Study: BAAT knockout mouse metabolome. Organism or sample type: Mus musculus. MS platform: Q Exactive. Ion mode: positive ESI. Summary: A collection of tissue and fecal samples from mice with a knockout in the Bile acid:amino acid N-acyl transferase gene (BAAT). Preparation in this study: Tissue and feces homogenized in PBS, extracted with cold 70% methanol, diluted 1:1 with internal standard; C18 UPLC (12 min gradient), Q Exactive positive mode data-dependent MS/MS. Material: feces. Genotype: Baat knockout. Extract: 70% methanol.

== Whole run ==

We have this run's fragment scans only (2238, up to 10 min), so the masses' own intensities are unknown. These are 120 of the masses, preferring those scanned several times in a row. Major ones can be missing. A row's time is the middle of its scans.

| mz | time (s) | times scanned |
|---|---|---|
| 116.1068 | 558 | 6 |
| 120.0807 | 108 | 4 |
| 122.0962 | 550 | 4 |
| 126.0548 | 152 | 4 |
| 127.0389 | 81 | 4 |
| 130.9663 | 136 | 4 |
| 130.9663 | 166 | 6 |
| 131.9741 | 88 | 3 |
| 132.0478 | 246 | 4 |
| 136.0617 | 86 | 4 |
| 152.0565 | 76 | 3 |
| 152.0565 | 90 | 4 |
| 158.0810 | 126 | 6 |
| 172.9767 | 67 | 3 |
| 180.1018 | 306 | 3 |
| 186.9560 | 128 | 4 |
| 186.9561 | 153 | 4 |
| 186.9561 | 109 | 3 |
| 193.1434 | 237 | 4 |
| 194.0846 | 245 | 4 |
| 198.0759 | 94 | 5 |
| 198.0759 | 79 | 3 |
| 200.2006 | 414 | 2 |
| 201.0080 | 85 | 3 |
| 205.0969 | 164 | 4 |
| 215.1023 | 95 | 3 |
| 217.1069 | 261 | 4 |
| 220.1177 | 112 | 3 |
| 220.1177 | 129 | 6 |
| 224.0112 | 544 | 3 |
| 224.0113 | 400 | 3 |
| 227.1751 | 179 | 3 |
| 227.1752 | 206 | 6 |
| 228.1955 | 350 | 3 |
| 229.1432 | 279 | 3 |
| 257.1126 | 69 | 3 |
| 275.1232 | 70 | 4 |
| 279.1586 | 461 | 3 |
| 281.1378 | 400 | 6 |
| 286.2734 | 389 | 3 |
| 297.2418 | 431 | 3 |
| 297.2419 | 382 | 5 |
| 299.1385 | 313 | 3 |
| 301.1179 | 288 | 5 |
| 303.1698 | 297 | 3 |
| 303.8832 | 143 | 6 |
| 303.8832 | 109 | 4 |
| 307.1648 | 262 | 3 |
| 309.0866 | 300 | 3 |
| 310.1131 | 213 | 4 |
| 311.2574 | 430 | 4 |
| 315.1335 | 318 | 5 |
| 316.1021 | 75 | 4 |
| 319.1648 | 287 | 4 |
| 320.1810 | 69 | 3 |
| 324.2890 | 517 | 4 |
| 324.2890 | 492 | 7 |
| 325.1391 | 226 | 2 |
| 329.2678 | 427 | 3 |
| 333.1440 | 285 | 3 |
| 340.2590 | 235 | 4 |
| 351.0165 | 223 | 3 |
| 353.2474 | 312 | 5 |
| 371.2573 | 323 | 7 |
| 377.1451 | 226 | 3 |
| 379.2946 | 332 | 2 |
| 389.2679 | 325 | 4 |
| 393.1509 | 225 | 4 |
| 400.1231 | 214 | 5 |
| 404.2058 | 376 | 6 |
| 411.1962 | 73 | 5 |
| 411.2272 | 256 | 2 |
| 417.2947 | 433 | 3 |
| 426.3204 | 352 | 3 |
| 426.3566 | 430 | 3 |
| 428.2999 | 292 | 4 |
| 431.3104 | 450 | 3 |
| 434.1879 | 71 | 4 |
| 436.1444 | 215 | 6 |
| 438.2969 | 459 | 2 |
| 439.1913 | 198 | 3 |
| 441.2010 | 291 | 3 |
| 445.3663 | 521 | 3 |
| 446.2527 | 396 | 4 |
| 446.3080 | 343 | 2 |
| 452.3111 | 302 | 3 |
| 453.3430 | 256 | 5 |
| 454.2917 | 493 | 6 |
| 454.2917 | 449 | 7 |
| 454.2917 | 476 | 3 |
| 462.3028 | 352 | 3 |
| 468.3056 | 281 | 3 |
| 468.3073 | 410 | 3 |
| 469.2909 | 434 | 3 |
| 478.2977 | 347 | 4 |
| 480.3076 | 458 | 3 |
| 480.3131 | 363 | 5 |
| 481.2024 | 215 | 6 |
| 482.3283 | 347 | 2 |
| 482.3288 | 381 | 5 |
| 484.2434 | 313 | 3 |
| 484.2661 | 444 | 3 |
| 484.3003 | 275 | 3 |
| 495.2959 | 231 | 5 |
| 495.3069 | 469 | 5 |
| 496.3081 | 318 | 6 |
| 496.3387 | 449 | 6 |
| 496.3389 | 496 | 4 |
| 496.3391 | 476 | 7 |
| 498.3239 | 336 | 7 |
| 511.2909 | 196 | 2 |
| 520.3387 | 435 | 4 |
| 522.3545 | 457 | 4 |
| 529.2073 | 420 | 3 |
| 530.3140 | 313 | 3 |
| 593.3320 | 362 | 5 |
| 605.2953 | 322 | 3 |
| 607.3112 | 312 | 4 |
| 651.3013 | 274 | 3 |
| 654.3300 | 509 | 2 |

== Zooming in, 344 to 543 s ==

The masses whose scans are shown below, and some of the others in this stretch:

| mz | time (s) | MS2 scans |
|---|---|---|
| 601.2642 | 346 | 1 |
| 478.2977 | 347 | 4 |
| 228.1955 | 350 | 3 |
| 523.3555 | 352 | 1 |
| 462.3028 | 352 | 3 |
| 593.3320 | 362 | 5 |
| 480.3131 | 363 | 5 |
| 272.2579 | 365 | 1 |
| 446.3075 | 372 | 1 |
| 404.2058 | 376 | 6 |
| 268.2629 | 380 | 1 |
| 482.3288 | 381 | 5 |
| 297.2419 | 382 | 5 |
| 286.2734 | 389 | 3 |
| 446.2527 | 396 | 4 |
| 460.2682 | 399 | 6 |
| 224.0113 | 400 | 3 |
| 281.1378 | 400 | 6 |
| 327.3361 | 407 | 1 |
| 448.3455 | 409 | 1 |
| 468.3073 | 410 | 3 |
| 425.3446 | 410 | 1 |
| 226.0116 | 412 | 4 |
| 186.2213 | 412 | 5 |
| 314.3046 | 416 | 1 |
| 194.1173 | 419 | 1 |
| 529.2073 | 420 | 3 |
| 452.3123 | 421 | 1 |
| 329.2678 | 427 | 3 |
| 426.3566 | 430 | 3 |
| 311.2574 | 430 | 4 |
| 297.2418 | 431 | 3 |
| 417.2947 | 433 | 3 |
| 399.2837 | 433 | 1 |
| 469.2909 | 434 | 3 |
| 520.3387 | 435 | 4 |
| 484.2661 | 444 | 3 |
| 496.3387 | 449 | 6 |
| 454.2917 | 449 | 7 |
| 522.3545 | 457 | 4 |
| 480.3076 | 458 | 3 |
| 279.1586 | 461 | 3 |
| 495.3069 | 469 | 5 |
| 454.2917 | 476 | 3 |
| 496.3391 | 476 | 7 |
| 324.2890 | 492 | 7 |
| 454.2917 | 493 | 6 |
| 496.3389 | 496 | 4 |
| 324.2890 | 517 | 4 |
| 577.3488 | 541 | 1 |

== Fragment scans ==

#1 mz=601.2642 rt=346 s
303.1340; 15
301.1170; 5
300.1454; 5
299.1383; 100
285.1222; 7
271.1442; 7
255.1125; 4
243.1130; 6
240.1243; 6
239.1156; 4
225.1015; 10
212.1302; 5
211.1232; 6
The ion is C33H37N4O7+.
Peak assignments:
- 303.1340 C16H19N2O4+
- 301.1170 C16H17N2O4+
- 299.1383 C17H19N2O3+
- 285.1222 C16H17N2O3+
- 271.1442 C16H19N2O2+
- 255.1125 C15H15N2O2+
- 243.1130 C14H15N2O2+
- 225.1015 C14H13N2O+
- 211.1232 C14H15N2+

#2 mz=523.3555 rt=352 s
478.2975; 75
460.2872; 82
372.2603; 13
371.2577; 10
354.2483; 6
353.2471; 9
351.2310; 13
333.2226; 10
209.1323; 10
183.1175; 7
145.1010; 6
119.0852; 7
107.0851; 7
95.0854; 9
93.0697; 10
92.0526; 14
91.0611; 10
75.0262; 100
The ion is C29H51N2O4S+. This ion alone may not settle the call.
Peak assignments:
- 478.2975 C27H44NO4S+ (C2H7N lost)
- 460.2872 C27H42NO3S+
- 371.2577 C24H35O3+
- 353.2471 C16H37N2O4S+
- 351.2310 C16H35N2O4S+
- 145.1010 C11H13+
- 119.0852 C9H11+
- 107.0851 C8H11+
- 95.0854 C7H11+
- 93.0697 C7H9+
- 92.0526 C3H10NS+
- 75.0262 C3H7S+

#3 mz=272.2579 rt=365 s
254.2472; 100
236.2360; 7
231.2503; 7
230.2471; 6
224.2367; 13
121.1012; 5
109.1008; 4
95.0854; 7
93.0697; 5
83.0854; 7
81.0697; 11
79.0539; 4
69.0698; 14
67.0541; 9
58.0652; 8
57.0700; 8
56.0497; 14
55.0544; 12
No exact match. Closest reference: SPB 17:1;O2 ([M+H]+ 286.2741), shifted by -14.0157 (-CH2). Formula C16H33NO2, [M+H]+. Likely change: one CH2 fewer (demethylated form or lower homolog). The formula is firmer than the structure.
Peak assignments:
- 254.2472 C16H32NO+ (H2O lost)
- 236.2360 C16H30N+ (2 H2O lost)
- 224.2367 C15H30N+ (CH4O2 lost)
- 121.1012 C9H13+
- 109.1008 C8H13+
- 95.0854 C7H11+
- 93.0697 C7H9+
- 83.0854 C6H11+
- 81.0697 C6H9+
- 79.0539 C6H7+
- 69.0698 C5H9+
- 67.0541 C5H7+
- 57.0700 C4H9+
- 56.0497 C3H6N+
- 55.0544 C4H7+

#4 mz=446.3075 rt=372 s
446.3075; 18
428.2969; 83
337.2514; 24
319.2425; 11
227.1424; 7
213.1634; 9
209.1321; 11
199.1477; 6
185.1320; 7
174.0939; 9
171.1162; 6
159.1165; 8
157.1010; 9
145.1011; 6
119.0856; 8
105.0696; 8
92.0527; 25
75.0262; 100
Level 3: related to the [M+H-2H2O]+ ion of Met-bMCA, CSCCC(NC(=O)CCC(C)C1CCC2C3C(O)C(O)C4CC(O)CCC4(C)C3CCC12C)C(=O)O, with -C2H2O2 (-58.0055 Da). That gives C27H44NO2S+. The link is tentative.
Peak assignments:
- 446.3075 precursor
- 428.2969 C27H42NOS+ (H2O lost)
- 337.2514 C24H33O+
- 319.2425 C24H31+
- 227.1424 C16H19O+
- 213.1634 C16H21+
- 209.1321 C16H17+
- 199.1477 C15H19+
- 185.1320 C14H17+
- 174.0939 C8H16NOS+
- 171.1162 C13H15+
- 159.1165 C12H15+
- 157.1010 C12H13+
- 145.1011 C11H13+
- 119.0856 C9H11+
- 105.0696 C8H9+
- 92.0527 C3H10NS+
- 75.0262 C3H7S+

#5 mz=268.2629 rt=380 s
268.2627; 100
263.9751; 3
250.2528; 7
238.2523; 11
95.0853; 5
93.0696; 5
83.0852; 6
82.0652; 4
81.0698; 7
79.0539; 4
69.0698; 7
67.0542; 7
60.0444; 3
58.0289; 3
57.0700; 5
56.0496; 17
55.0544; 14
The ion is C17H34NO+.
Peak assignments:
- 268.2627 precursor
- 250.2528 C17H32N+ (H2O lost)
- 238.2523 C16H32N+ (CH2O lost)
- 95.0853 C7H11+
- 93.0696 C7H9+
- 83.0852 C6H11+
- 82.0652 C5H8N+
- 81.0698 C6H9+
- 79.0539 C6H7+
- 69.0698 C5H9+
- 67.0542 C5H7+
- 60.0444 C2H6NO+
- 58.0289 C2H4NO+
- 57.0700 C4H9+
- 56.0496 C3H6N+
- 55.0544 C4H7+

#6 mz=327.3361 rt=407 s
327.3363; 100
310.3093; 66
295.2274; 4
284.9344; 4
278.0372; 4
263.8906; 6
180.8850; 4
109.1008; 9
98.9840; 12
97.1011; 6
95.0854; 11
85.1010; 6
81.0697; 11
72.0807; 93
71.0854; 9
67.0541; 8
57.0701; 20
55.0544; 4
C20H42N2O, seen as [M+H]+. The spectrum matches palmitoylputrescine, CCCCCCCCCCCCCCCC(=O)NCCCCN (MSI level 2). Branching and double-bond position are not determined by this spectrum.
Peak assignments:
- 327.3363 precursor
- 310.3093 C20H40NO+ (NH3 lost)
- 109.1008 C8H13+
- 97.1011 C7H13+
- 95.0854 C7H11+
- 85.1010 C6H13+
- 81.0697 C6H9+
- 72.0807 C4H10N+
- 71.0854 C5H11+
- 67.0541 C5H7+
- 57.0701 C4H9+
- 55.0544 C4H7+

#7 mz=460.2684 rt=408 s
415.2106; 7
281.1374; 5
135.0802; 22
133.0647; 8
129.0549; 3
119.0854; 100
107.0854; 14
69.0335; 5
Ion formula probably C26H38NO6+. This scan alone may not settle the call.
Peak assignments:
- 415.2106 C24H31O6+ (C2H7N lost)
- 281.1374 C15H21O5+
- 135.0802 C9H11O+
- 133.0647 C9H9O+
- 119.0854 C9H11+
- 107.0854 C8H11+
- 69.0335 C4H5O+

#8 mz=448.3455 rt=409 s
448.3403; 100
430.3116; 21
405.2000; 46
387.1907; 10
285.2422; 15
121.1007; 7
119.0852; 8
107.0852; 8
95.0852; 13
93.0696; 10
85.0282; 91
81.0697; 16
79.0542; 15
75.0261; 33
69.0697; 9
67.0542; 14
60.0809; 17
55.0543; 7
Low-mass fragments fit 121.1007 C9H13+, 119.0852 C9H11+, 107.0852 C8H11+, 95.0852 C7H11+, 93.0696 C7H9+, 85.0282 C4H5O2+, 81.0697 C6H9+, 79.0542 C6H7+, 69.0697 C5H9+, 67.0542 C5H7+, 60.0809 C3H10N+, 55.0543 C4H7+.

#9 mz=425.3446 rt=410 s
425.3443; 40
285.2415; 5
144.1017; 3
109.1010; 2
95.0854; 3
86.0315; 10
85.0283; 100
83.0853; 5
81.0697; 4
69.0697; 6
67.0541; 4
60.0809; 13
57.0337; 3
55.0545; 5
Ion C25H46NO4+, likely [M+NH4]+ of C25H42O4; structure open. The selected precursor is its M+1 isotope peak.

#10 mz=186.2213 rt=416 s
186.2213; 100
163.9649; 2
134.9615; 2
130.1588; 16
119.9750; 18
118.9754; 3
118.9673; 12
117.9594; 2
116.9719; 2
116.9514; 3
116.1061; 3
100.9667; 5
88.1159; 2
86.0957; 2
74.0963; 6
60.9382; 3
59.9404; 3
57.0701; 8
The ion is C12H28N+.

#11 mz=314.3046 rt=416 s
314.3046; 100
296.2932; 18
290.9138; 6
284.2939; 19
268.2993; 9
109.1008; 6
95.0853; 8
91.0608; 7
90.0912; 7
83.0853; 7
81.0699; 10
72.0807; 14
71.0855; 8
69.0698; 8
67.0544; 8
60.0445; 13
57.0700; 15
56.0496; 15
The ion is C19H40NO2+.
Possible structures for C19H39NO2 [M+H]+ (probability):
- 2-amino-1-hydroxynonadecan-3-one, CCCCCCCCCCCCCCCCC(=O)C(N)CO, p=0.10
- something else, p=0.90
Peak assignments:
- 314.3046 precursor
- 296.2932 C19H38NO+ (H2O lost)
- 284.2939 C18H38NO+ (CH2O lost)
- 268.2993 C18H38N+ (CH2O2 lost)
- 109.1008 C8H13+
- 95.0853 C7H11+
- 90.0912 C4H12NO+
- 83.0853 C6H11+
- 81.0699 C6H9+
- 72.0807 C4H10N+
- 71.0855 C5H11+
- 69.0698 C5H9+
- 67.0544 C5H7+
- 60.0445 C2H6NO+
- 57.0700 C4H9+
- 56.0496 C3H6N+

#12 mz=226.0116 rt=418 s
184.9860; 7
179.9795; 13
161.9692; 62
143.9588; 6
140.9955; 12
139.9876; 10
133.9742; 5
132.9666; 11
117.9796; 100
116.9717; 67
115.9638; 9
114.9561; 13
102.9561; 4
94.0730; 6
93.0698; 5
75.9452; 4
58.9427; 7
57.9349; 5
Reads as inorganic or metal-containing ion.

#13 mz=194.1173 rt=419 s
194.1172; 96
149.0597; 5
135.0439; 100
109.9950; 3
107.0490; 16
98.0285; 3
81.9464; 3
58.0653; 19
Tentatively (4-carboxyphenyl)methyl-trimethylazanium, C[N+](C)(C)Cc1ccc(C(=O)O)cc1 (C11H16NO2, [M]+).
Possible structures for C11H16NO2 [M]+ (probability):
- (4-carboxyphenyl)methyl-trimethylazanium, C[N+](C)(C)Cc1ccc(C(=O)O)cc1, p=0.57
- (3-carboxyphenyl)methyl-trimethylazanium, C[N+](C)(C)Cc1cccc(C(=O)O)c1, p=0.06
- something else, p=0.37
Peak assignments:
- 194.1172 precursor
- 149.0597 C9H9O2+ (C2H7N lost)
- 135.0439 C8H7O2+ (C3H9N lost)
- 107.0490 C7H7O+ (C4H9NO lost)
- 58.0653 C3H8N+

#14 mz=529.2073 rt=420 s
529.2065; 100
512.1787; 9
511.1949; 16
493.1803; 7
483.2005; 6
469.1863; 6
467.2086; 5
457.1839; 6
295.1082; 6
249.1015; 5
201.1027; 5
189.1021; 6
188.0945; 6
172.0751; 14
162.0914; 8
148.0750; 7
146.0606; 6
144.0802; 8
Ion C29H29N4O6+, likely [M+H]+ of C29H28N4O6; structure open.
Possible structures for C29H28N4O6 [M+H]+ (probability):
- O=C(O)CCc1cc2[nH]c1C=c1[nH]c(cc1CCC(=O)O)=Cc1ccc([nH]1)C=c1cc(CCC(=O)O)c([nH]1)=C2, p=0.11
- something else, p=0.89
Peak assignments:
- 529.2065 precursor
- 512.1787 C29H26N3O6+ (NH3 lost)
- 511.1949 C29H27N4O5+ (H2O lost)
- 483.2005 C28H27N4O4+ (CH2O2 lost)
- 469.1863 C27H25N4O4+ (C2H4O2 lost)
- 467.2086 C28H27N4O3+ (CH2O3 lost)
- 295.1082 C17H15N2O3+
- 249.1015 C16H13N2O+
- 201.1027 C12H13N2O+
- 189.1021 C11H13N2O+
- 188.0945 C11H12N2O+•
- 172.0751 C11H10NO+
- 162.0914 C10H12NO+
- 148.0750 C9H10NO+
- 146.0606 C9H8NO+
- 144.0802 C10H10N+

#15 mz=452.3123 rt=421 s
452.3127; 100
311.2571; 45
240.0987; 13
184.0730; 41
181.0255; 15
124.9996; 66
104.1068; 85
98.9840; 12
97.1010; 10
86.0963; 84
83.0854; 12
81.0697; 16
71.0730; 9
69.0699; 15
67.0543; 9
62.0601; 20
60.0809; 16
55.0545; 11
Ion C22H47NO6P+, likely [M+H]+ of C22H46NO6P; structure open. Likely class: Glycerophospholipids.
Peak assignments:
- 452.3127 precursor
- 311.2571 C19H35O3+
- 240.0987 C8H19NO5P+
- 184.0730 C5H15NO4P+
- 181.0255 C5H10O5P+
- 124.9996 C2H6O4P+
- 104.1068 C5H14NO+
- 98.9840 H4O4P+
- 97.1010 C7H13+
- 86.0963 C5H12N+
- 83.0854 C6H11+
- 81.0697 C6H9+
- 69.0699 C5H9+
- 67.0543 C5H7+
- 62.0601 C2H8NO+
- 60.0809 C3H10N+
- 55.0545 C4H7+

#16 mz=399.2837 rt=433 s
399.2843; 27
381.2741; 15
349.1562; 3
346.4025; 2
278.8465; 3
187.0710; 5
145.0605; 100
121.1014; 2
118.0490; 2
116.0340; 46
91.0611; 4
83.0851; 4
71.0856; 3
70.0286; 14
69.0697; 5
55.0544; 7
The ion is C21H39N2O5+.
Peak assignments:
- 399.2843 precursor
- 381.2741 C21H37N2O4+ (H2O lost)
- 187.0710 C7H11N2O4+
- 145.0605 C5H9N2O3+
- 116.0340 C4H6NO3+
- 70.0286 C3H4NO+
- 69.0697 C5H9+
- 55.0544 C4H7+

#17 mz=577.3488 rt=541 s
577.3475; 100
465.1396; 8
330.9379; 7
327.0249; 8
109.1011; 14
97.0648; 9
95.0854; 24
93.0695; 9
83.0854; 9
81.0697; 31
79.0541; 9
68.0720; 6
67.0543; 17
The ion is C34H50NaO6+. This ion alone may not settle the call.
Peak assignments:
- 577.3475 precursor
- 109.1011 C8H13+
- 97.0648 C6H9O+
- 95.0854 C7H11+
- 93.0695 C7H9+
- 83.0854 C6H11+
- 81.0697 C6H9+
- 79.0541 C6H7+
- 67.0543 C5H7+

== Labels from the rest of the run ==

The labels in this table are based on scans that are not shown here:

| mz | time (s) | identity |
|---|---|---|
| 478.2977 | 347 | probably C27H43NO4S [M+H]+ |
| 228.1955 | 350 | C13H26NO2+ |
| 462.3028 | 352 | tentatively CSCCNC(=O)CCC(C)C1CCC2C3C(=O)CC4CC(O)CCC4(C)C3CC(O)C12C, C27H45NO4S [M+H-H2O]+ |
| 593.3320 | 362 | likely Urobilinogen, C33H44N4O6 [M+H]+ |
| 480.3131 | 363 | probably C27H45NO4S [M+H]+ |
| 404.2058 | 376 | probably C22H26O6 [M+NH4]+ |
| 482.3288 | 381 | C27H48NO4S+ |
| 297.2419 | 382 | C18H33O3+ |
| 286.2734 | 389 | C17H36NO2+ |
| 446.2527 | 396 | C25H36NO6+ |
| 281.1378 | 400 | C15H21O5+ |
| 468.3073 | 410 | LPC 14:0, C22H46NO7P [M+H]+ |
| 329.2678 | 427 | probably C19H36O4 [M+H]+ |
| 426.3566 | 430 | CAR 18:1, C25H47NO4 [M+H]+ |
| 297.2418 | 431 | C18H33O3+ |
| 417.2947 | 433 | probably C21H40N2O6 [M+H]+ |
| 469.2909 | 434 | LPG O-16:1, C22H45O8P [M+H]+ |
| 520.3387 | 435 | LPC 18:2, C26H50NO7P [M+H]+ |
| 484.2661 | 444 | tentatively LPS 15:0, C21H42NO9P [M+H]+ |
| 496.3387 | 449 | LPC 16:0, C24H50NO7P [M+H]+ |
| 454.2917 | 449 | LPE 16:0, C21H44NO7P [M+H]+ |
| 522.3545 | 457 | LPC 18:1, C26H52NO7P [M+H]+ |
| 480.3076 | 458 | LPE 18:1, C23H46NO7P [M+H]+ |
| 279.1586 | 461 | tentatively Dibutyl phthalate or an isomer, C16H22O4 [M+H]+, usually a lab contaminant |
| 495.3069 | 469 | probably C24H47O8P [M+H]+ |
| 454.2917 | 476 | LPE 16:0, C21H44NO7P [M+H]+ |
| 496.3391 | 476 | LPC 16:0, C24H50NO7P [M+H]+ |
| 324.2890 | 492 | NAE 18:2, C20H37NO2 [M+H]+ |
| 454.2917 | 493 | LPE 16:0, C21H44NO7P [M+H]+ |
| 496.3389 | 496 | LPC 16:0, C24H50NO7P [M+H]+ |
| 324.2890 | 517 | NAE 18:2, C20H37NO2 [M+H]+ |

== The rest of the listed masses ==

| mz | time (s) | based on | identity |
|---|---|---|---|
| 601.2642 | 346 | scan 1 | C33H37N4O7+ |
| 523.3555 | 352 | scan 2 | probably C29H51N2O4S+ |
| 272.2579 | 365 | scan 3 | probably C16H33NO2 [M+H]+ |
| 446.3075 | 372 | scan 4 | C27H44NO2S+ |
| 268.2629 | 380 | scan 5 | C17H34NO+ |
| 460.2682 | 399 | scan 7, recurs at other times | tentatively C26H38NO6+ (perhaps background, or a peak's tail) |
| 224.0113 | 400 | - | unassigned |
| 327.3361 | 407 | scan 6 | putatively palmitoylputrescine or an isomer, C20H42N2O [M+H]+ |
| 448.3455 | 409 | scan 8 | unassigned |
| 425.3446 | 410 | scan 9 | perhaps an isotope peak of C25H46NO4+ |
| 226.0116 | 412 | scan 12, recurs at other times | probably an inorganic or metal-containing ion (perhaps background, or a peak's tail) |
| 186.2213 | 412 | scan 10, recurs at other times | probably C12H28N+ (perhaps background, or a peak's tail) |
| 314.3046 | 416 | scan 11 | C19H40NO2+ |
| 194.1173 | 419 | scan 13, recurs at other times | tentatively (4-carboxyphenyl)methyl-trimethylazanium, C11H16NO2 [M]+, usually a lab contaminant (perhaps background, or a peak's tail) |
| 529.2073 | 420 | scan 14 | probably C29H28N4O6 [M+H]+ |
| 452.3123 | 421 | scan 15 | probably C22H46NO6P [M+H]+ |
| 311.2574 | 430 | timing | probably [M+H-H2O]+ of the molecule that gives 329.2678 (C19H36O4) |
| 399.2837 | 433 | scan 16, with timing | probably [M+H-H2O]+ of the molecule that gives 417.2947 (C21H40N2O6) |
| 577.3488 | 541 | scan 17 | probably C34H50NaO6+ |

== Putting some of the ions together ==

- At 427 s, 2 masses probably come from one molecule, C19H36O4: 329.2678 [M+H]+ and 311.2574 [M+H-H2O]+.
- At 433 s, 2 masses probably come from one molecule, C21H40N2O6: 417.2947 [M+H]+ and 399.2837 [M+H-H2O]+.